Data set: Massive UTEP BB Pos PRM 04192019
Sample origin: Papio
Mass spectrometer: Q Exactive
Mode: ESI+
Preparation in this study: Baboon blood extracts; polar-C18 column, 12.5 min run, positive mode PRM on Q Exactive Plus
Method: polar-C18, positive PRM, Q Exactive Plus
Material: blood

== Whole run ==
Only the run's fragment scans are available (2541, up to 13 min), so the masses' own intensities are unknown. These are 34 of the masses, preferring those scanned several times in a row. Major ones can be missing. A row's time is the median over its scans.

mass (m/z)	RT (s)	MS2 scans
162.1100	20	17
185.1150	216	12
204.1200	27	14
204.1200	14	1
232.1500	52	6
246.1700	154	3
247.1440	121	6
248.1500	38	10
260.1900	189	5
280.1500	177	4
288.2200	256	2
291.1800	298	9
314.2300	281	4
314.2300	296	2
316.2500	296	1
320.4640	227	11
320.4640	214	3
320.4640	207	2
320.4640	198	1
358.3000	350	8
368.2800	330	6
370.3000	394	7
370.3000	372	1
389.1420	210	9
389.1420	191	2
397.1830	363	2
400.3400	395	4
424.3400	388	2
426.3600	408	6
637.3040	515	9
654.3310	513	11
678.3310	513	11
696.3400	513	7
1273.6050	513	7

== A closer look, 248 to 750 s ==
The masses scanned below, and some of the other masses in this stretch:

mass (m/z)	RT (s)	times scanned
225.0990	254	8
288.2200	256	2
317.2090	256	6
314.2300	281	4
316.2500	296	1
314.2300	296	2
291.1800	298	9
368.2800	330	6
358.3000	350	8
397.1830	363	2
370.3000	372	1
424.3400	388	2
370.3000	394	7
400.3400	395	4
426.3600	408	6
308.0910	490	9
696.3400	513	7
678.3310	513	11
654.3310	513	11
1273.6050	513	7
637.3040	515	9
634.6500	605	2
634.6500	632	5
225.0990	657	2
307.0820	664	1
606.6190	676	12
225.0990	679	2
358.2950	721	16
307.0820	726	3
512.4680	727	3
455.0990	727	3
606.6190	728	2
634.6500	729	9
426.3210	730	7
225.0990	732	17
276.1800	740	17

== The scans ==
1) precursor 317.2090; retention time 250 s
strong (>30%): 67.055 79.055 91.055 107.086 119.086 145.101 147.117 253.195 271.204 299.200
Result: C20H29O3+; most likely C20H28O3 as [M+H]+. No structure assigned. Estimated probability 0.77.
Peak formulas, by exact mass: m/z 67.055 C5H7+; m/z 79.055 C6H7+; m/z 91.055 C7H7+; m/z 107.086 C8H11+; m/z 119.086 C9H11+; m/z 145.101 C11H13+; m/z 147.117 C11H15+; m/z 253.195 C19H25+ loss of CH2O2 + H2O; m/z 271.204 C19H27O+ loss of CH2O2; m/z 299.200 C20H27O2+ loss of H2O

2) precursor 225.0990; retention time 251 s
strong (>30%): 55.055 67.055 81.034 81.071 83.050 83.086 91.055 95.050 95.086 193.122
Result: Small ions: 95.086 C7H11+, 91.055 C7H7+, 83.086 C6H11+, 81.071 C6H9+, 67.055 C5H7+, 55.055 C4H7+. Formula: undetermined. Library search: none.

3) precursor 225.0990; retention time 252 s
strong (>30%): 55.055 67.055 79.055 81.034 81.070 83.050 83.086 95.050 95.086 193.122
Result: Small ions: 95.086 C7H11+, 83.086 C6H11+, 81.070 C6H9+, 79.055 C6H7+, 67.055 C5H7+, 55.055 C4H7+. Formula: undetermined. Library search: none.

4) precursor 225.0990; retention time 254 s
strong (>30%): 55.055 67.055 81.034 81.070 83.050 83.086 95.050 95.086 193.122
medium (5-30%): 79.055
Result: Small ions: 95.086 C7H11+, 83.086 C6H11+, 81.070 C6H9+, 79.055 C6H7+, 67.055 C5H7+, 55.055 C4H7+. Formula: undetermined. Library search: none.

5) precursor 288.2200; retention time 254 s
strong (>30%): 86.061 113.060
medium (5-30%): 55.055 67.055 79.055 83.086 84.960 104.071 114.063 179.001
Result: Small ions: 104.071 C4H10NO2+, 86.061 C4H8NO+, 83.086 C6H11+, 79.055 C6H7+, 67.055 C5H7+, 55.055 C4H7+. Formula: undetermined. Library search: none.

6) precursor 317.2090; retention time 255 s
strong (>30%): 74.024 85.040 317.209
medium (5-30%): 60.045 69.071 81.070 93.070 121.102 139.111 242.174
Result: Composition C20H29O3+; not identified further. A better scan would help confirm this.

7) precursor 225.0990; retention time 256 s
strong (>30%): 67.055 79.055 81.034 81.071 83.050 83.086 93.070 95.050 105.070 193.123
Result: Small ions: 105.070 C8H9+, 93.070 C7H9+, 83.086 C6H11+, 81.071 C6H9+, 79.055 C6H7+, 67.055 C5H7+. Formula: undetermined. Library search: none.

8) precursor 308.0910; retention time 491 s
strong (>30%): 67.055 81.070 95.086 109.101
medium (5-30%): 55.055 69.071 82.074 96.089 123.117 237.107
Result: Level 4: C18H14NO4+.
Peak formulas, by exact mass: m/z 55.055 C4H7+; m/z 67.055 C5H7+

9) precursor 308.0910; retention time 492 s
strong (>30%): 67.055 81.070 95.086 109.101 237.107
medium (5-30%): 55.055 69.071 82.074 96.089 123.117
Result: Formula only (level 4): ion C18H14NO4+; adduct uncertain.
Peak formulas, by exact mass: m/z 55.055 C4H7+; m/z 67.055 C5H7+

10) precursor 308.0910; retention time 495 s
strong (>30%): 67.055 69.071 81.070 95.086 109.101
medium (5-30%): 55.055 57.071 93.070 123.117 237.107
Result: Level 4: C18H14NO4+.
Peak formulas, by exact mass: m/z 55.055 C4H7+; m/z 67.055 C5H7+

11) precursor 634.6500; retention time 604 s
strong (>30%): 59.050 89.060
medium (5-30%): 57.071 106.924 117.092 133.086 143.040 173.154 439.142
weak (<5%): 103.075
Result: The ion is best explained as C42H84NO2+.
Peak formulas, by exact mass: m/z 57.071 C4H9+; m/z 59.050 C3H7O+; m/z 103.075 C5H11O2+; m/z 117.092 C6H13O2+; m/z 173.154 C10H21O2+

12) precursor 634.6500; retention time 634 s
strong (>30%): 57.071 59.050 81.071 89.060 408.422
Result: Tentative composition C42H84NO2+. Estimated probability 0.72.
Peak formulas, by exact mass: m/z 57.071 C4H9+; m/z 59.050 C3H7O+; m/z 81.071 C6H9+; m/z 408.422 C27H54NO+

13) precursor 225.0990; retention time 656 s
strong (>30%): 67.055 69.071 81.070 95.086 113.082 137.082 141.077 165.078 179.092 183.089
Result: C9H13N4O3+; most likely C9H12N4O3 as [M+H]+. No structure assigned. A better scan would help confirm this. Estimated probability 0.79.
Peak formulas, by exact mass: m/z 67.055 C5H7+; m/z 69.071 C5H9+; m/z 81.070 C6H9+; m/z 95.086 C7H11+; m/z 113.082 C4H9N4+; m/z 137.082 C6H9N4+ loss of C3H4O3; m/z 141.077 C5H9N4O+ loss of C4H4O2; m/z 165.078 C7H9N4O+ loss of C2H4O2; m/z 179.092 C8H11N4O+ loss of CH2O2; m/z 183.089 C7H11N4O2+ loss of C2H2O

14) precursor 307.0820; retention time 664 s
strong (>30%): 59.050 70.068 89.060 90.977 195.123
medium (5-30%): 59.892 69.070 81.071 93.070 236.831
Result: Small ions: 93.070 C7H9+, 89.060 C4H9O2+, 81.071 C6H9+, 69.070 C5H9+, 59.050 C3H7O+. Formula: undetermined. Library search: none.

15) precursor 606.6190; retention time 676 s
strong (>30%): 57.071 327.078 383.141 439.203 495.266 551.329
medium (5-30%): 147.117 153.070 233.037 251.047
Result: Small ions: 147.117 C11H15+, 57.071 C4H9+. Formula: undetermined. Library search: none.

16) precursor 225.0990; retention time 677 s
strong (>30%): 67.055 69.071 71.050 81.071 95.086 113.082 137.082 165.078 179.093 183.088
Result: C9H13N4O3+; most likely C9H12N4O3 as [M+H]+. No structure assigned. A better scan would help confirm this. Estimated probability 0.79.
Peak formulas, by exact mass: m/z 67.055 C5H7+; m/z 69.071 C5H9+; m/z 71.050 C4H7O+; m/z 81.071 C6H9+; m/z 95.086 C7H11+; m/z 113.082 C4H9N4+; m/z 137.082 C6H9N4+ loss of C3H4O3; m/z 165.078 C7H9N4O+ loss of C2H4O2; m/z 179.093 C8H11N4O+ loss of CH2O2; m/z 183.088 C7H11N4O2+ loss of C2H2O

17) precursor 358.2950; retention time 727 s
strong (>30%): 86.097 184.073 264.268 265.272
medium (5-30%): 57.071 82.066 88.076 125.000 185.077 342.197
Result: Small ions: 88.076 C4H10NO+, 86.097 C5H12N+, 82.066 C5H8N+, 57.071 C4H9+. Formula: undetermined. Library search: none.

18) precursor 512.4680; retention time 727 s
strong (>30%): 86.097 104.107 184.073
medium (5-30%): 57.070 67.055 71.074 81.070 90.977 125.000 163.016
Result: Small ions: 104.107 C5H14NO+, 86.097 C5H12N+, 81.070 C6H9+, 67.055 C5H7+, 57.070 C4H9+. Formula: undetermined. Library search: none.

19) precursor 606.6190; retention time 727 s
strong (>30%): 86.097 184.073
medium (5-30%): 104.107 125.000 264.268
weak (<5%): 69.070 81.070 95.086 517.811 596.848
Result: Small ions: 104.107 C5H14NO+, 86.097 C5H12N+. Formula: undetermined. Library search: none.

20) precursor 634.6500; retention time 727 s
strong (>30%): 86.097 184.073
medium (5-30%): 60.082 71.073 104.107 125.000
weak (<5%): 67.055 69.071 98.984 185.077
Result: Likely inorganic or metal-containing ion. A better scan would help confirm this. Estimated probability 0.78.

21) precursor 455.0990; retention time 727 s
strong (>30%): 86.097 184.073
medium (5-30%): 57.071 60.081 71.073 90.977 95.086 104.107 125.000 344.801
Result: Likely inorganic or metal-containing ion. A better scan would help confirm this. Estimated probability 0.78.

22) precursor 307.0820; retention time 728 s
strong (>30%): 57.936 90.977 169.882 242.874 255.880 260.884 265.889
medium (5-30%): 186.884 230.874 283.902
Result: Tentative composition C16H11N4O3+. This spectrum alone may not be enough to confirm it. Much of the strong signal is not assigned to this ion.

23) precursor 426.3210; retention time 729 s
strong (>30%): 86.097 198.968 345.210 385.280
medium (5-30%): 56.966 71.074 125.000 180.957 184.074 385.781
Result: Small ions: 86.097 C5H12N+. Formula: undetermined. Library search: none.

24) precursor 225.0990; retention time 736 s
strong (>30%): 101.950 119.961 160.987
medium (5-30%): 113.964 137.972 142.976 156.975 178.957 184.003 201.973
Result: Likely inorganic or metal-containing ion. Estimated probability 0.80.

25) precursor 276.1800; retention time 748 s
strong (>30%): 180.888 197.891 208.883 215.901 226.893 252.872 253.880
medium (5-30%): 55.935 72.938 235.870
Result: Likely inorganic or metal-containing ion. Estimated probability 0.80.

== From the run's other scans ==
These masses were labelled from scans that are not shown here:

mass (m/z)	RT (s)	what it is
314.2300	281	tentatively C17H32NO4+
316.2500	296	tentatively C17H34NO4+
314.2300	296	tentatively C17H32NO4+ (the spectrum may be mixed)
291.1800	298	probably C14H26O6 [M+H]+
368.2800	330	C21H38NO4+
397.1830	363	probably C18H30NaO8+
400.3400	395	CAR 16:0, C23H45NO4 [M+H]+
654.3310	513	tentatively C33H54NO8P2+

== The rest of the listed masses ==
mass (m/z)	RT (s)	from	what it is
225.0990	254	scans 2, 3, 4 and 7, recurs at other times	no label (perhaps background, or a peak's tail)
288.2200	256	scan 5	no label
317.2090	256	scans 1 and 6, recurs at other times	probably C20H28O3 [M+H]+ (perhaps background, or a peak's tail)
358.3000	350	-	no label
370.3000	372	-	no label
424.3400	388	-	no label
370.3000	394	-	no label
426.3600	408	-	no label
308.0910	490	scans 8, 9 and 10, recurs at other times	C18H14NO4+ (perhaps background, or a peak's tail)
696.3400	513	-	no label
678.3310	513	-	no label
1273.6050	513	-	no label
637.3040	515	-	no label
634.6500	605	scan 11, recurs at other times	C42H84NO2+ (perhaps background, or a peak's tail)
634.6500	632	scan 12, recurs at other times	tentatively C42H84NO2+ (perhaps background, or a peak's tail)
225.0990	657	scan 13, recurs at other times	probably C9H12N4O3 [M+H]+ (perhaps background, or a peak's tail)
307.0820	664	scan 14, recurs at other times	no label (perhaps background, or a peak's tail)
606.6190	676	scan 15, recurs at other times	no label (perhaps background, or a peak's tail)
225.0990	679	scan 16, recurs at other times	probably C9H12N4O3 [M+H]+ (perhaps background, or a peak's tail)
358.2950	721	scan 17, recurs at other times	no label (perhaps background, or a peak's tail)
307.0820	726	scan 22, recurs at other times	tentatively C16H11N4O3+ (the spectrum may be mixed) (perhaps background, or a peak's tail)
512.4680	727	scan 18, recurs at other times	no label (perhaps background, or a peak's tail)
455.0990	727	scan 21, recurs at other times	probably an inorganic or metal-containing ion (perhaps background, or a peak's tail)
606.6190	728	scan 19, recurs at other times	no label (perhaps background, or a peak's tail)
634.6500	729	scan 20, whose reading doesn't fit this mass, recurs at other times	no label (perhaps background, or a peak's tail)
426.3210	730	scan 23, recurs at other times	no label (perhaps background, or a peak's tail)
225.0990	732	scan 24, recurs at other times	probably an inorganic or metal-containing ion (perhaps background, or a peak's tail)
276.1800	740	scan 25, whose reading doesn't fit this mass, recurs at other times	no label (perhaps background, or a peak's tail)